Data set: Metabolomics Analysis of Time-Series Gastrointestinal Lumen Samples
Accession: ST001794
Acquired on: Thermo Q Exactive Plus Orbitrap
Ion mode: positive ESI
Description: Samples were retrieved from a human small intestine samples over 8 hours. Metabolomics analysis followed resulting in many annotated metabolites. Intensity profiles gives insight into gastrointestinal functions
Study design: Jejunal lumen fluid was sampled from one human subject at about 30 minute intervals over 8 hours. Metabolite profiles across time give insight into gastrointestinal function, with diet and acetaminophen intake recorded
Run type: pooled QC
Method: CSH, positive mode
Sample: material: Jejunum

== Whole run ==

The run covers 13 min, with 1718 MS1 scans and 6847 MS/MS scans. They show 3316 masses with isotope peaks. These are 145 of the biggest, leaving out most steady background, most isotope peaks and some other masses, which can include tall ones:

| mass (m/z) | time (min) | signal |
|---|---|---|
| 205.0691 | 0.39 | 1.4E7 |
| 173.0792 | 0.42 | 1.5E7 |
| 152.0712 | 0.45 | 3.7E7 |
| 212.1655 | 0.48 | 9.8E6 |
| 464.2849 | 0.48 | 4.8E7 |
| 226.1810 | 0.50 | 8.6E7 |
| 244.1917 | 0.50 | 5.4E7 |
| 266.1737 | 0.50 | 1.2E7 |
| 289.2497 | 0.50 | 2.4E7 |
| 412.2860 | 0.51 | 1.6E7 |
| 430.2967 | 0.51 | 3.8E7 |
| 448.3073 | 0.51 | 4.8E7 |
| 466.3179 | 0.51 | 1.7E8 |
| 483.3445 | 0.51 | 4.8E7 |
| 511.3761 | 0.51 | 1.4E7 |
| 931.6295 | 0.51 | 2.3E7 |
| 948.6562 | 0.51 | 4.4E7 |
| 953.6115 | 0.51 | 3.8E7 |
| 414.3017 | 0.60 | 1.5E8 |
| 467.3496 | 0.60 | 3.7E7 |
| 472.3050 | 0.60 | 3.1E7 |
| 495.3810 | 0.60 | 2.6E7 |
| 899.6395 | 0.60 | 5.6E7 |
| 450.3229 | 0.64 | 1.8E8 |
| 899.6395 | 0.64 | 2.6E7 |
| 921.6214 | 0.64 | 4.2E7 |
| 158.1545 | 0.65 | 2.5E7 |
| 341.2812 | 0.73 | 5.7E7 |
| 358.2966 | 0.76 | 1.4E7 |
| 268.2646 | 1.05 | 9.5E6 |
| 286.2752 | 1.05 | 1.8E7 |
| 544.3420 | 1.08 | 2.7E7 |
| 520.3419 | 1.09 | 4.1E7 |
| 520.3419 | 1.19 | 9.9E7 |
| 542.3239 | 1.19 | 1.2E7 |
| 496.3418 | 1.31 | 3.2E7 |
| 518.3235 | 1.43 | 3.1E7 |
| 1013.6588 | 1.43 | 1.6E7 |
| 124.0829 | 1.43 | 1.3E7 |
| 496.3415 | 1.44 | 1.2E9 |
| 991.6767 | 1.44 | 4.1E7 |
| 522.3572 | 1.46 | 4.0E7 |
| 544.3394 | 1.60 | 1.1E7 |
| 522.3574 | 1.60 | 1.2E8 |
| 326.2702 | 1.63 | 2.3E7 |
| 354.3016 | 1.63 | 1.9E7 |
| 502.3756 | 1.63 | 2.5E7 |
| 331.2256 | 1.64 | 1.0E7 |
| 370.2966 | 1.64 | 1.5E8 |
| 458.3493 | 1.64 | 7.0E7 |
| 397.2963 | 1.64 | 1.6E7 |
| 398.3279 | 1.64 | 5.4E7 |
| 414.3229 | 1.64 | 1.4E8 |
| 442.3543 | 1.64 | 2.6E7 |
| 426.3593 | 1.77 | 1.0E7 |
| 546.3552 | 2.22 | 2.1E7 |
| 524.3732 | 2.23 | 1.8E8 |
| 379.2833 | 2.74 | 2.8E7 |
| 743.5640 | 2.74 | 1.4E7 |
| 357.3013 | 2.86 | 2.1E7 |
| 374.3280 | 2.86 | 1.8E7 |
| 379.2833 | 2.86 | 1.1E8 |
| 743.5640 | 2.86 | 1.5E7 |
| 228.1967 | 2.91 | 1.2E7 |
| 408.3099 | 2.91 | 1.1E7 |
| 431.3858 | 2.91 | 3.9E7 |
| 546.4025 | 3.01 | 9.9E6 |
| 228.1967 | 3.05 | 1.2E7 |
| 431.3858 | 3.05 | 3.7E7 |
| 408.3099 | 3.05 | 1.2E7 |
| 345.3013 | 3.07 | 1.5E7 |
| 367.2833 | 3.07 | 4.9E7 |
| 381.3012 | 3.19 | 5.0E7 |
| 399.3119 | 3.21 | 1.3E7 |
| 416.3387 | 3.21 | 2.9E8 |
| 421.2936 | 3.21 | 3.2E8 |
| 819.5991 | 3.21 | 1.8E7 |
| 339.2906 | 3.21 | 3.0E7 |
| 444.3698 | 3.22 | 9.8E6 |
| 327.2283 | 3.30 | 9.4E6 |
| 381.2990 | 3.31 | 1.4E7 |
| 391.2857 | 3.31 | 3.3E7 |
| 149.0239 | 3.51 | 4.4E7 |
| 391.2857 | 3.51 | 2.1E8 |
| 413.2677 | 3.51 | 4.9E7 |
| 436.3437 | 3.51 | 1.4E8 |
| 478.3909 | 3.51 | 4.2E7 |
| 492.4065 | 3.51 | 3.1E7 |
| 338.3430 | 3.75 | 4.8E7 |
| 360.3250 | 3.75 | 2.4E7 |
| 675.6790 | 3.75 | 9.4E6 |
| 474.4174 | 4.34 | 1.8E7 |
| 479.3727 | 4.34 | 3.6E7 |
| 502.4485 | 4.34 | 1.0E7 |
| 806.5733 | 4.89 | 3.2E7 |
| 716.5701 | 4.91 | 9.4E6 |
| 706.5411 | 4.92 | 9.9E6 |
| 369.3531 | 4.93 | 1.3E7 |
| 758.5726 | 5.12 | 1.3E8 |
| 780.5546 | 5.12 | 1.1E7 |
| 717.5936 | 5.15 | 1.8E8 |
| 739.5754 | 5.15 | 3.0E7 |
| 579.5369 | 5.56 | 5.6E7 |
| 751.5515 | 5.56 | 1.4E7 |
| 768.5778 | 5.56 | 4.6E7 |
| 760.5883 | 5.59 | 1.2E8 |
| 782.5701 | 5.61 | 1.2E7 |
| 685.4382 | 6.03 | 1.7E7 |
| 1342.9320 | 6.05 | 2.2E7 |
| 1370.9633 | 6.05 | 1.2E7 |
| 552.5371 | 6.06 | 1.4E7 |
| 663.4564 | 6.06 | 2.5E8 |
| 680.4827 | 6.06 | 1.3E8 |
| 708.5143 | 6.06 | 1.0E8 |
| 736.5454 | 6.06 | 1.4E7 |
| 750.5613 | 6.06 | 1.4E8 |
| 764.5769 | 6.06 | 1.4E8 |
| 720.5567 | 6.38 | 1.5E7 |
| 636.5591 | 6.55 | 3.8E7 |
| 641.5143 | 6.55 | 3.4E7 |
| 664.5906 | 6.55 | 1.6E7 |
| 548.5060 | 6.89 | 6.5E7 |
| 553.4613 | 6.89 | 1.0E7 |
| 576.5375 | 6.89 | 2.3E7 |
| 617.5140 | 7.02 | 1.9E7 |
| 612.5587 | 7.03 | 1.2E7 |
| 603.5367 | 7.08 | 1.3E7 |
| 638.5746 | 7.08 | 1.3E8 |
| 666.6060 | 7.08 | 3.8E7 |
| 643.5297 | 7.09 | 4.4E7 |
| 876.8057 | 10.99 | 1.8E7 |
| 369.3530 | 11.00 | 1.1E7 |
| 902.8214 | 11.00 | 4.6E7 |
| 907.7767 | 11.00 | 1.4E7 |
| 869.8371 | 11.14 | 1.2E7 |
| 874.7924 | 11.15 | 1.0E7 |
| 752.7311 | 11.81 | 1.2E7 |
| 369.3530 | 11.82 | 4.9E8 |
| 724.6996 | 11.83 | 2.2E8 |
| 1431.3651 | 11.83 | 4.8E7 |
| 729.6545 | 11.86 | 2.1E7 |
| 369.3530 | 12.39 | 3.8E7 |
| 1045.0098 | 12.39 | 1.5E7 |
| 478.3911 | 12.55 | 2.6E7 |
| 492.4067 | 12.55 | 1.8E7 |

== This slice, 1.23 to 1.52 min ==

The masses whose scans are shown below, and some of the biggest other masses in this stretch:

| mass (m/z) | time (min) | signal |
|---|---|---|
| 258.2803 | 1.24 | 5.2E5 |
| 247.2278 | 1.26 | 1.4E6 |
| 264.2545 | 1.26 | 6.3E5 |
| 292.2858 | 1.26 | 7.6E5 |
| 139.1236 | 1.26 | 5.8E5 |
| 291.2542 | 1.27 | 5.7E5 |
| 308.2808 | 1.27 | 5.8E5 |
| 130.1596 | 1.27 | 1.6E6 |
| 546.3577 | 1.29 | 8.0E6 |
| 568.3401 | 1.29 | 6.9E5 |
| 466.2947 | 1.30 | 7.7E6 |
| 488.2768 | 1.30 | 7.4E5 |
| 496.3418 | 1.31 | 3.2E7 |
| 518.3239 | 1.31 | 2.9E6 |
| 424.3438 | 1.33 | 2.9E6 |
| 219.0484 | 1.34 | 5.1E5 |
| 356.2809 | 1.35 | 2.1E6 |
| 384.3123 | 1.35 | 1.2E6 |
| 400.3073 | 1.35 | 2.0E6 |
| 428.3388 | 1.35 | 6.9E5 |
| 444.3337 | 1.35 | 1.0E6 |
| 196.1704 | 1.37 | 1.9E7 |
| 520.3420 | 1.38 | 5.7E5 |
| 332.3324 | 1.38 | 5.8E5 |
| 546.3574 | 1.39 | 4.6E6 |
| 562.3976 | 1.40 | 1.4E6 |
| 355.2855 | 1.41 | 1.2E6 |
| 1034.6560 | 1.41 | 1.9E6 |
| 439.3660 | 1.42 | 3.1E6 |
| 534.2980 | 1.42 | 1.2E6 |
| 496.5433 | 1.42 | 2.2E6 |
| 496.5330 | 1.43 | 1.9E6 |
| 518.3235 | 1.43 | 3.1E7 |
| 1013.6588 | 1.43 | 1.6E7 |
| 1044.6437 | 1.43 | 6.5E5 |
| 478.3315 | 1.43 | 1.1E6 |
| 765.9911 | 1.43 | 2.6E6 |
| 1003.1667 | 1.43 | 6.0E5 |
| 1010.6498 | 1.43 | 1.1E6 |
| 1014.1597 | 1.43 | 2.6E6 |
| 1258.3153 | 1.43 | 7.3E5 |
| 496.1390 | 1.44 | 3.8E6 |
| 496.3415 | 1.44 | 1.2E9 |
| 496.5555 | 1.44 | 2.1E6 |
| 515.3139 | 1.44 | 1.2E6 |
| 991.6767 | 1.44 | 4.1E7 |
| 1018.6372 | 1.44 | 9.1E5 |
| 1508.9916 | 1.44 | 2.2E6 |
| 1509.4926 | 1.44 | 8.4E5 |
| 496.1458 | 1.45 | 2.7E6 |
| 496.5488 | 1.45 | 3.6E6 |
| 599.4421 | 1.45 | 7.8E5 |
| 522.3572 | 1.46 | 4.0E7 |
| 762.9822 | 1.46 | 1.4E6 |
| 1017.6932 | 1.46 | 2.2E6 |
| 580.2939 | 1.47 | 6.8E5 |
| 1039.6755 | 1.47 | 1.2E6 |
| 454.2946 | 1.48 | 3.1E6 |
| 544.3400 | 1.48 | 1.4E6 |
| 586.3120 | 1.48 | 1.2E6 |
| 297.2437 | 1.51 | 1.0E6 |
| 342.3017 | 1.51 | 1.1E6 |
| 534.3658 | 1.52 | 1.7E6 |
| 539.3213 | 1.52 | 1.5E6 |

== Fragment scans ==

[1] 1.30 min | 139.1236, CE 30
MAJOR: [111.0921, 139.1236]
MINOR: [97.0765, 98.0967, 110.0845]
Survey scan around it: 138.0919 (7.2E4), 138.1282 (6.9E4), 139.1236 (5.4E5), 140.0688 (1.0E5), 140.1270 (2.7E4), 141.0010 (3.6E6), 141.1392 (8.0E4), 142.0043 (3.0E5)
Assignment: Composition C8H15N2+; not identified further. Confidence 1.00.
Annotated peaks:
- 97.0765 C5H9N2+
- 98.0967 C6H12N+
- 111.0921 C6H11N2+
- 139.1236 precursor

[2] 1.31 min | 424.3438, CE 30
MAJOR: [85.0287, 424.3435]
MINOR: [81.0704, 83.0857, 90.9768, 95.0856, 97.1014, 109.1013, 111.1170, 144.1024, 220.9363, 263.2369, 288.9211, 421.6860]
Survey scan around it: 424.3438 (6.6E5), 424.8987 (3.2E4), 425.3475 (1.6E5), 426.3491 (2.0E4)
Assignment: Composition C25H46NO4+; not identified further. Confidence 1.00. Likely class: Fatty Acyls.
Annotated peaks:
- 85.0287 C4H5O2+
- 144.1024 C7H14NO2+
- 424.3435 precursor

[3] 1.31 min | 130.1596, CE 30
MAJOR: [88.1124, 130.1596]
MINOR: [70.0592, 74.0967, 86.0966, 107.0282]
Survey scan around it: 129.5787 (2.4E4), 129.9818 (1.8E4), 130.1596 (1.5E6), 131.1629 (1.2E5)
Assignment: Composition C8H20N+; not identified further. Confidence 1.00. Likely class: Organonitrogen compounds. Possibly formed in the source.
Annotated peaks:
- 88.1124 C5H14N+
- 130.1596 precursor

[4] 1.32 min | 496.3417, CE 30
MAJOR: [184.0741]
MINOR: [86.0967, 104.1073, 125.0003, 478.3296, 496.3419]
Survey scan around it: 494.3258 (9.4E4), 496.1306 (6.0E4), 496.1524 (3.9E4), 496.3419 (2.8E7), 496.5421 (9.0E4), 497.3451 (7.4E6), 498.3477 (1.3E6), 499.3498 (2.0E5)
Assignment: Composition C24H51NO7P+; not identified further. Confidence 0.99. Likely class: Glycerophospholipids.
Annotated peaks:
- 86.0967 C5H12N+
- 184.0741 C5H15NO4P+
- 496.3419 precursor

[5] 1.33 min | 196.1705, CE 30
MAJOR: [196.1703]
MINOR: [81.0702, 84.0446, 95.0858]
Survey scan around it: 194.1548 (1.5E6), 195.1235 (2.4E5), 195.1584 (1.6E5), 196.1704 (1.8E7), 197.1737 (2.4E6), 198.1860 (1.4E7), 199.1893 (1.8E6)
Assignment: Composition C12H22NO+; not identified further. Confidence 1.00.
Annotated peaks:
- 81.0702 C6H9+
- 84.0446 C4H6NO+
- 95.0858 C7H11+
- 196.1703 precursor

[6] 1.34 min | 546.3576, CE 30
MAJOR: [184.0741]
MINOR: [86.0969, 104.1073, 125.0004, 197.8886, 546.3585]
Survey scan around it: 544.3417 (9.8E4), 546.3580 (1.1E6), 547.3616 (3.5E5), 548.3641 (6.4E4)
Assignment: Level 3: LPC 20:3 | C28H52NO7P | [M+H]+.
Annotated peaks:
- 86.0969 C5H12N+
- 125.0004 C2H6O4P+
- 184.0741 C5H15NO4P+
- 546.3585 precursor

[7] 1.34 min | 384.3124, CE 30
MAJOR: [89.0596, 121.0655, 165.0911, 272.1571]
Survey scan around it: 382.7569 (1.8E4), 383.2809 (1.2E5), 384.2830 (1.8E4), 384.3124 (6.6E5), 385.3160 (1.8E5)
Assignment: Tentative composition C22H42NO4+. Confidence 0.70. Likely class: Phenol ethers.
Ranked candidates for C22H38O4 [M+NH4]+:
- 2-[2-(2-decoxyethoxy)ethoxy]ethoxybenzene, CCCCCCCCCCOCCOCCOCCOc1ccccc1: 28%
- 2-[2-[2-(4-decylphenoxy)ethoxy]ethoxy]ethanol, CCCCCCCCCCc1ccc(OCCOCCOCCO)cc1 (in silico): 6%
- none of these: 66%
Annotated peaks:
- 121.0655 C8H9O+
- 165.0911 C10H13O2+

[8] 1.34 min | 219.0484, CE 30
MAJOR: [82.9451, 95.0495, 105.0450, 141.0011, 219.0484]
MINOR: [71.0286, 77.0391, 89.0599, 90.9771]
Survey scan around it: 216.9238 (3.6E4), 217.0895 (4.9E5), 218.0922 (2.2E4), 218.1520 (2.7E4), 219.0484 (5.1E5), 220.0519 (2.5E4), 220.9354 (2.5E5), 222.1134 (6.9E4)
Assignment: [M+H]+ of C12H10O2S, probably Diphenylsulfone, O=S(=O)(c1ccccc1)c1ccccc1. Confidence 0.89. Likely class: Benzene and substituted derivatives.
Ranked candidates for C12H10O2S [M+H]+:
- Diphenylsulfone, O=S(=O)(c1ccccc1)c1ccccc1: 89%
- none of these: 11%
Annotated peaks:
- 77.0391 C6H5+ phenyl
- 95.0495 C6H7O+
- 141.0011 C6H5O2S+ (*S(=O)(=O)c1ccccc1)
- 219.0484 precursor

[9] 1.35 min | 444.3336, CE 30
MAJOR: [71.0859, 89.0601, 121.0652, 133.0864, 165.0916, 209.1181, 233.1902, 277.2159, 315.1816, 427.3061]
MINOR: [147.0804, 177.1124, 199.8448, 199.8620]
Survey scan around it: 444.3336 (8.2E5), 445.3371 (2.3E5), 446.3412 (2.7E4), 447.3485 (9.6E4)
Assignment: [M+NH4]+ of C24H42O6, probably CC(C)(C)CC(C)(C)c1ccc(OCCOCCOCCOCCOCCO)cc1. Confidence 0.75. Likely class: Benzene and substituted derivatives.
Ranked candidates for C24H42O6 [M+NH4]+:
- CC(C)(C)CC(C)(C)c1ccc(OCCOCCOCCOCCOCCO)cc1: 75%
- none of these: 25%
Annotated peaks:
- 71.0859 C5H11+ (*CC(C)(C)C)
- 121.0652 C8H9O+
- 147.0804 C10H11O+
- 165.0916 C10H13O2+
- 209.1181 C12H17O3+
- 233.1902 C16H25O+ (*CCOc1ccc(C(C)(C)CC(C)(C)C)cc1)
- 315.1816 C16H27O6+ (*c1ccc(OCCOCCOCCOCCOCCO)cc1)
- 427.3061 C24H43O6+

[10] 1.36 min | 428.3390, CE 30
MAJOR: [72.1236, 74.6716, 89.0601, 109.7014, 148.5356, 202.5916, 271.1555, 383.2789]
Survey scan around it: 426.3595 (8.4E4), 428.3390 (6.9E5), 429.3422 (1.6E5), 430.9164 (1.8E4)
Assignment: Tentative composition C24H46NO5+. Some main peaks are unassigned, so the spectrum may be mixed.

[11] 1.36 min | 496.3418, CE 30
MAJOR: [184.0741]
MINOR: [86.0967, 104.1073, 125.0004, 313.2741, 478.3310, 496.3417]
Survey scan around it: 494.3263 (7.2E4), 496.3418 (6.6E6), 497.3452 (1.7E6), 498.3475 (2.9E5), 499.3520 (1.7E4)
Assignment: lysophosphatidylcholine; LPC 16:0; C24H50NO7P; [M+H]+.
Annotated peaks:
- 86.0967 C5H12N+
- 104.1073 C5H14NO+
- 184.0741 C5H15NO4P+
- 496.3417 precursor

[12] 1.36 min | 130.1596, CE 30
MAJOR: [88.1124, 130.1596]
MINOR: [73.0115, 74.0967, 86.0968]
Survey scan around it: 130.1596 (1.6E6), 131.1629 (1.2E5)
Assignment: Composition C8H20N+; not identified further. Confidence 1.00. Likely class: Organonitrogen compounds. Possibly formed in the source.
Annotated peaks:
- 74.0967 C4H12N+
- 88.1124 C5H14N+
- 130.1596 precursor

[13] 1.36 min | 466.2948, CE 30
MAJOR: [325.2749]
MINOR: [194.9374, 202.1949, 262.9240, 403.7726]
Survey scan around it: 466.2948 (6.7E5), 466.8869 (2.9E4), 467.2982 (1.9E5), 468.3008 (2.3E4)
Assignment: LPE 17:1, C22H44NO7P, [M+H]+; lysophosphatidylethanolamine by its class-specific fragments.
Annotated peaks:
- 325.2749 C20H37O3+

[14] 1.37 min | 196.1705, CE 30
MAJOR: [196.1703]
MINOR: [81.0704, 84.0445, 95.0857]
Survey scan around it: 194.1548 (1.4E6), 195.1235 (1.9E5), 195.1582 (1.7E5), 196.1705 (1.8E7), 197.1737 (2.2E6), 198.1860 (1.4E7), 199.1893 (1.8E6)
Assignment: Composition C12H22NO+; not identified further. Confidence 1.00.
Annotated peaks:
- 81.0704 C6H9+
- 84.0445 C4H6NO+
- 95.0857 C7H11+
- 196.1703 precursor

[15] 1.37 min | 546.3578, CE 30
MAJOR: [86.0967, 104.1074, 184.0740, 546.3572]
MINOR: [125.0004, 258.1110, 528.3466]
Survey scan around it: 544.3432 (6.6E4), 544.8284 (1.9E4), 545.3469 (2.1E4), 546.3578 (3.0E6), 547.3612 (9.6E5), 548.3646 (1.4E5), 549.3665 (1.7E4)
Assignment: Fragments are those of a lysophosphatidylcholine. Mass fits LPC 20:3, C28H52NO7P, as [M+H]+.
Annotated peaks:
- 86.0967 C5H12N+
- 104.1074 C5H14NO+
- 125.0004 C2H6O4P+
- 184.0740 C5H15NO4P+
- 528.3466 C28H51NO6P+
- 546.3572 precursor

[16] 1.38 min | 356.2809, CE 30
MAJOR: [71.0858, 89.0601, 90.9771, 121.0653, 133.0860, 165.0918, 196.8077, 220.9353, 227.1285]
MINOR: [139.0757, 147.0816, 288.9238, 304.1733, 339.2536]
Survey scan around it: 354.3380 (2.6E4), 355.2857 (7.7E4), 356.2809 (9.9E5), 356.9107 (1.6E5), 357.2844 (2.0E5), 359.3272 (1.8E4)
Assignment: Composition C20H38NO4+; not identified further. Confidence 1.00.
Annotated peaks:
- 71.0858 C5H11+
- 121.0653 C8H9O+
- 165.0918 C10H13O2+
- 227.1285 C12H19O4+

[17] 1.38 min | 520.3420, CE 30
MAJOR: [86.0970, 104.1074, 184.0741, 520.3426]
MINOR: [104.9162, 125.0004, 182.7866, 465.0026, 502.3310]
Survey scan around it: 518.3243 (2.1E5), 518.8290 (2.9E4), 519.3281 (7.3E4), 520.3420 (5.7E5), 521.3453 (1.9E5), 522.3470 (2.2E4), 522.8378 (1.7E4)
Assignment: Fragments are those of a lysophosphatidylcholine. Mass fits LPC 18:2, C26H50NO7P, as [M+H]+.
Annotated peaks:
- 86.0970 C5H12N+
- 104.1074 C5H14NO+
- 184.0741 C5H15NO4P+
- 502.3310 C26H49NO6P+
- 520.3426 precursor

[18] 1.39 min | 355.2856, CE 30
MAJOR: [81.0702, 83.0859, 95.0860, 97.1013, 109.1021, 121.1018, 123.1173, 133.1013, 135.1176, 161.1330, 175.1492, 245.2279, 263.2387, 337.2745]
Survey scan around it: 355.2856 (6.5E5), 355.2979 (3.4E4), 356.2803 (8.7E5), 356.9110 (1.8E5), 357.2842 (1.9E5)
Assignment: Composition C21H39O4+; not identified further. Possibly formed in the source. Confidence 1.00.
Annotated peaks:
- 81.0702 C6H9+
- 83.0859 C6H11+
- 95.0860 C7H11+
- 97.1013 C7H13+
- 109.1021 C8H13+
- 121.1018 C9H13+
- 123.1173 C9H15+
- 133.1013 C10H13+
- 135.1176 C10H15+
- 161.1330 C12H17+
- 175.1492 C13H19+
- 245.2279 C18H29+
- 263.2387 C18H31O+
- 337.2745 C21H37O3+

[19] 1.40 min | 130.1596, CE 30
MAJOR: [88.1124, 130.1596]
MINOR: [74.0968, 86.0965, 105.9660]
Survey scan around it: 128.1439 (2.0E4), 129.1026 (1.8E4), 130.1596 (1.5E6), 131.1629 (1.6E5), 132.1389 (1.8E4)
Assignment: Composition C8H20N+; not identified further. Confidence 1.00. Likely class: Organonitrogen compounds. Possibly formed in the source.
Annotated peaks:
- 88.1124 C5H14N+
- 130.1596 precursor

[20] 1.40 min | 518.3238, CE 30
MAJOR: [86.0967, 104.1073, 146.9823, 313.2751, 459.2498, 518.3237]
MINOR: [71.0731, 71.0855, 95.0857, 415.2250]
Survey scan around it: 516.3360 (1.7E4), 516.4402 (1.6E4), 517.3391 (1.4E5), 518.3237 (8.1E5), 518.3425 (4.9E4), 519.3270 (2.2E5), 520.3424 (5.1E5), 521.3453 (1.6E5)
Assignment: [M+Na]+ of LPC 16:0, C24H50NO7P; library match, given at the level the spectrum supports. Compound class: lysophosphatidylcholine.
Annotated peaks:
- 86.0967 C5H12N+
- 95.0857 C7H11+
- 104.1073 C5H14NO+
- 146.9823 C2H5NaO4P+
- 313.2751 C19H37O3+
- 459.2498 C21H41NaO7P+
- 518.3237 precursor

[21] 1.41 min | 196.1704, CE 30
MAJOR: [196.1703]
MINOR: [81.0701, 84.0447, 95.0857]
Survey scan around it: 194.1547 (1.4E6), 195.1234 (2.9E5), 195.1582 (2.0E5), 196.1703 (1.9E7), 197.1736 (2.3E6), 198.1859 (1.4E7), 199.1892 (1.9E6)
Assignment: Composition C12H22NO+; not identified further. Confidence 1.00.
Annotated peaks:
- 81.0701 C6H9+
- 84.0447 C4H6NO+
- 95.0857 C7H11+
- 196.1703 precursor

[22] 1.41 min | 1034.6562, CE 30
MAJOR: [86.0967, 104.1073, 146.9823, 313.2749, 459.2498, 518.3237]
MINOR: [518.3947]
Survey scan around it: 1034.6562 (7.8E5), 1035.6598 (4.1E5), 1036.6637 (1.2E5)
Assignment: Small ions: 104.1073 C5H14NO+, 86.0967 C5H12N+. Commonly read as 104.1073 (choline), though other structures fit.

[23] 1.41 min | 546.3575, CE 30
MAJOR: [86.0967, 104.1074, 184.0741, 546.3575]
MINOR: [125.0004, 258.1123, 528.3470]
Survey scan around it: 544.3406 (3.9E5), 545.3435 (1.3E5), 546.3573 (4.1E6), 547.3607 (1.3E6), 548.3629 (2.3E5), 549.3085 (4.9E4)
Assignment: Fragments are those of a lysophosphatidylcholine. Mass fits LPC 20:3, C28H52NO7P, as [M+H]+.
Annotated peaks:
- 86.0967 C5H12N+
- 104.1074 C5H14NO+
- 125.0004 C2H6O4P+
- 184.0741 C5H15NO4P+
- 528.3470 C28H51NO6P+
- 546.3575 precursor

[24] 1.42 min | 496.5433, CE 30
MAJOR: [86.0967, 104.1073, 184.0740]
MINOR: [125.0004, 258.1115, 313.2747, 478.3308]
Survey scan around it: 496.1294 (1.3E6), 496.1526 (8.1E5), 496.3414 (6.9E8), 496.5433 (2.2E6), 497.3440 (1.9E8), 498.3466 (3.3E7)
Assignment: Small ions: 104.1073 C5H14NO+, 86.0967 C5H12N+. Commonly read as 104.1073 (choline), though other structures fit. The spectrum may be mixed.

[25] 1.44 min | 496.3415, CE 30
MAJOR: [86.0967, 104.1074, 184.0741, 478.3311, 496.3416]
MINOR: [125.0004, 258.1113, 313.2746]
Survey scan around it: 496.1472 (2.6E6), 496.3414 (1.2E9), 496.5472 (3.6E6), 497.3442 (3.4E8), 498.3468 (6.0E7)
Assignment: Appears at about the same time as scan 20, and together they fit one molecule, C24H50NO7P, as [M+Na]+ there and [M+H]+ here. Level 3: LPC 16:0 | C24H50NO7P | [M+H]+. Branching and the place of the chain on the backbone are not determined.
Annotated peaks:
- 86.0967 C5H12N+
- 104.1074 C5H14NO+
- 125.0004 C2H6O4P+
- 184.0741 C5H15NO4P+
- 478.3311 C24H49NO6P+
- 496.3416 precursor

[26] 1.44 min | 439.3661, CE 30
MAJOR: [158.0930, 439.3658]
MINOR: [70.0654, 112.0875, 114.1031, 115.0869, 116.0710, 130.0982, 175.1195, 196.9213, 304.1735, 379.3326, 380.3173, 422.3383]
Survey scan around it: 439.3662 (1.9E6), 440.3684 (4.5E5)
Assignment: Tentatively the lipid FA 18:1 amide of arginine (C24H46N4O3, [M+H]+). Confidence 0.52.
Annotated peaks:
- 70.0654 C4H8N+
- 112.0875 C5H10N3+
- 114.1031 C5H12N3+
- 115.0869 C5H11N2O+
- 116.0710 C5H10NO2+
- 130.0982 C5H12N3O+
- 158.0930 C6H12N3O2+
- 175.1195 C6H15N4O2+
- 379.3326 C23H43N2O2+
- 380.3173 C23H42NO3+
- 422.3383 C24H44N3O3+
- 439.3658 precursor

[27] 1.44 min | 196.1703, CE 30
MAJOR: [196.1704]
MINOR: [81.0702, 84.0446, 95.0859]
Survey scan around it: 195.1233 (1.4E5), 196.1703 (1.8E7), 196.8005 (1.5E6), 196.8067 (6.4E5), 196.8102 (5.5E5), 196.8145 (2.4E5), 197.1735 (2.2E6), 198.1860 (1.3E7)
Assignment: Composition C12H22NO+; not identified further. Confidence 1.00.
Annotated peaks:
- 81.0702 C6H9+
- 84.0446 C4H6NO+
- 95.0859 C7H11+
- 196.1704 precursor

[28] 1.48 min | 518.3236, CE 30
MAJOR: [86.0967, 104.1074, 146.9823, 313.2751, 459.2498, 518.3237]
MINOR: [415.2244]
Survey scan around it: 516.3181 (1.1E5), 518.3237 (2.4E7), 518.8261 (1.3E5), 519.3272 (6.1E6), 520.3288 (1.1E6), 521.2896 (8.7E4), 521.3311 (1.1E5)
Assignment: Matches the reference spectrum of LPC 16:0: C24H50NO7P, ion [M+Na]+. Class: lysophosphatidylcholine.
Annotated peaks:
- 86.0967 C5H12N+
- 104.1074 C5H14NO+
- 146.9823 C2H5NaO4P+
- 313.2751 C19H37O3+
- 415.2244 C19H37NaO6P+
- 459.2498 C21H41NaO7P+
- 518.3237 precursor

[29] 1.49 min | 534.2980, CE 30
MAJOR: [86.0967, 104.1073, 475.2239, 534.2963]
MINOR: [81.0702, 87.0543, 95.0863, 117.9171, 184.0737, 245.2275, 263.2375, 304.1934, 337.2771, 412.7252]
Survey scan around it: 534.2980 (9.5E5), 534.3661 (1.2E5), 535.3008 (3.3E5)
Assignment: Appears at about the same time as scan 20, and the two masses fit one molecule, C24H50NO7P, as [M+Na]+ there and [M+K]+ here. Probably LPC 16:0, C24H50NO7P, as [M+K]+. Confidence 0.81.
Annotated peaks:
- 86.0967 C5H12N+
- 104.1073 C5H14NO+
- 263.2375 C18H31O+
- 475.2239 C21H41KO7P+
- 534.2963 precursor

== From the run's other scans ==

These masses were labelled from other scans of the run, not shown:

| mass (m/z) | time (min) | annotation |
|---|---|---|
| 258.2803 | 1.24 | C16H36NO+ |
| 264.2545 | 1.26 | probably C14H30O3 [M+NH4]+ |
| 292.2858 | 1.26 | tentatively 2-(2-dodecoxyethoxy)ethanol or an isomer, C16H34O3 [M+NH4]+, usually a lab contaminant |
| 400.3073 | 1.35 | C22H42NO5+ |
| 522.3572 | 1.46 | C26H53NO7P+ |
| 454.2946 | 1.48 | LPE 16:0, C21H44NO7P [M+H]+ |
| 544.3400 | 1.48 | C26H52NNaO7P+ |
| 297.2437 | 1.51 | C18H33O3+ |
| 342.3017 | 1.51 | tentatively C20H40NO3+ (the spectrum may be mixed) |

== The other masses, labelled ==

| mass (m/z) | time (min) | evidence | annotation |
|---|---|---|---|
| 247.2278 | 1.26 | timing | probably [M+H]+ of the molecule that gives 264.2545 (C14H30O3) |
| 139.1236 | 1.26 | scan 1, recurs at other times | C8H15N2+ (perhaps background, or a peak's tail) |
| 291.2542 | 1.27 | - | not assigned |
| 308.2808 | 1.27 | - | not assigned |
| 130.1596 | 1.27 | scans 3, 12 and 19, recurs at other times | C8H20N+ (perhaps background, or a peak's tail) |
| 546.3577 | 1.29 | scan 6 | LPC 20:3, C28H52NO7P [M+H]+ |
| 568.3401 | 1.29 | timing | probably [M+Na]+ of the molecule that gives 546.3577 (LPC 20:3) |
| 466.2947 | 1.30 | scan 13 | LPE 17:1, C22H44NO7P [M+H]+ |
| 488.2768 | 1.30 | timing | probably [M+Na]+ of the molecule that gives 466.2947 (LPE 17:1) |
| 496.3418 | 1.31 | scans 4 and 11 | LPC 16:0, C24H50NO7P [M+H]+ |
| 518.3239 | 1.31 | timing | probably [M+Na]+ of the molecule that gives 496.3418 (LPC 16:0) |
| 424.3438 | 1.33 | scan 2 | C25H46NO4+ |
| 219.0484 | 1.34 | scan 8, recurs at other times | likely Diphenylsulfone, C12H10O2S [M+H]+, usually a lab contaminant (perhaps background, or a peak's tail) |
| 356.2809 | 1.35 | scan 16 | C20H38NO4+ |
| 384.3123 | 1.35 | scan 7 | tentatively C22H42NO4+ |
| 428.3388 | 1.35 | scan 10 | tentatively C24H46NO5+ (the spectrum may be mixed) |
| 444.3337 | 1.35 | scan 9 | likely CC(C)(C)CC(C)(C)c1ccc(OCCOCCOCCOCCOCCO)cc1, C24H42O6 [M+NH4]+, usually a lab contaminant |
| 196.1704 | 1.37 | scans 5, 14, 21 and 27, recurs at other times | C12H22NO+ (perhaps background, or a peak's tail) |
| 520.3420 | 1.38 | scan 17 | LPC 18:2, C26H50NO7P [M+H]+ |
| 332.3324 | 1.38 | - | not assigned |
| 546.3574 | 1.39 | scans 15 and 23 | LPC 20:3, C28H52NO7P [M+H]+ |
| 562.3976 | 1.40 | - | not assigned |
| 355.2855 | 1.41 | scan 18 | C21H39O4+ |
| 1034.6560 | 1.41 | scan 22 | not assigned |
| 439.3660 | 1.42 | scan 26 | tentatively FA 18:1 amide of arginine, C24H46N4O3 [M+H]+ |
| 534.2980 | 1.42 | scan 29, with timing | probably [M+K]+ of the molecule that gives 496.3415 (LPC 16:0) |
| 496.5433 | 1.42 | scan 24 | not assigned |
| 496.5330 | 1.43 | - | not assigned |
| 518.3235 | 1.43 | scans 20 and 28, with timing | probably [M+Na]+ of the molecule that gives 496.3415 (LPC 16:0) |
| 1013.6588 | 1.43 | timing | probably [2M+Na]+ of the molecule that gives 496.3415 (LPC 16:0) |
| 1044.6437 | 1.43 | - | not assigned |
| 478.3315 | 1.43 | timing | probably [M+H-H2O]+ of the molecule that gives 496.3415 (LPC 16:0) |
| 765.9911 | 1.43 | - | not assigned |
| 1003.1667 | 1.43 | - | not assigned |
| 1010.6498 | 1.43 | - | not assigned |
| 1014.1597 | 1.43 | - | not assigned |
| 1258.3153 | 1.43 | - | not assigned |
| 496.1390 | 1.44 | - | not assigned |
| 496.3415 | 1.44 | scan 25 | LPC 16:0, C24H50NO7P [M+H]+ |
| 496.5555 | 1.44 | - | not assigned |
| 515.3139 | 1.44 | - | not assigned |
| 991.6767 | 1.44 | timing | probably [2M+H]+ of the molecule that gives 496.3415 (LPC 16:0) |
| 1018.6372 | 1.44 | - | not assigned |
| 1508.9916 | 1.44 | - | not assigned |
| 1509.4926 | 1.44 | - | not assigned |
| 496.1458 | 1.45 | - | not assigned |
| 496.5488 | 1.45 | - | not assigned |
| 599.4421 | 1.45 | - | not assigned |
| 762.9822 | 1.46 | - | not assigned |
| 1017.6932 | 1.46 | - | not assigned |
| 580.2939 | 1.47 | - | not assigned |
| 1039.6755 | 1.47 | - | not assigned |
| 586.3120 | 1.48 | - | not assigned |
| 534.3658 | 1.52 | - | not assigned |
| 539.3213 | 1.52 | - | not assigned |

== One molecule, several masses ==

- At 1.26 min, 2 masses probably come from one molecule, C14H30O3: 264.2545 [M+NH4]+ and 247.2278 [M+H]+.
- At 1.29 min, 2 masses probably come from one molecule, LPC 20:3 (C28H52NO7P): 546.3577 [M+H]+ and 568.3401 [M+Na]+.
- At 1.30 min, 2 masses probably come from one molecule, LPE 17:1 (C22H44NO7P): 466.2947 [M+H]+ and 488.2768 [M+Na]+.
- At 1.31 min, 2 masses probably come from one molecule, LPC 16:0 (C24H50NO7P): 496.3418 [M+H]+ and 518.3239 [M+Na]+.
- At 1.44 min, 6 masses probably come from one molecule, LPC 16:0 (C24H50NO7P): 496.3415 [M+H]+, 518.3235 [M+Na]+, 534.2980 [M+K]+, 478.3315 [M+H-H2O]+, 991.6767 [2M+H]+ and 1013.6588 [2M+Na]+.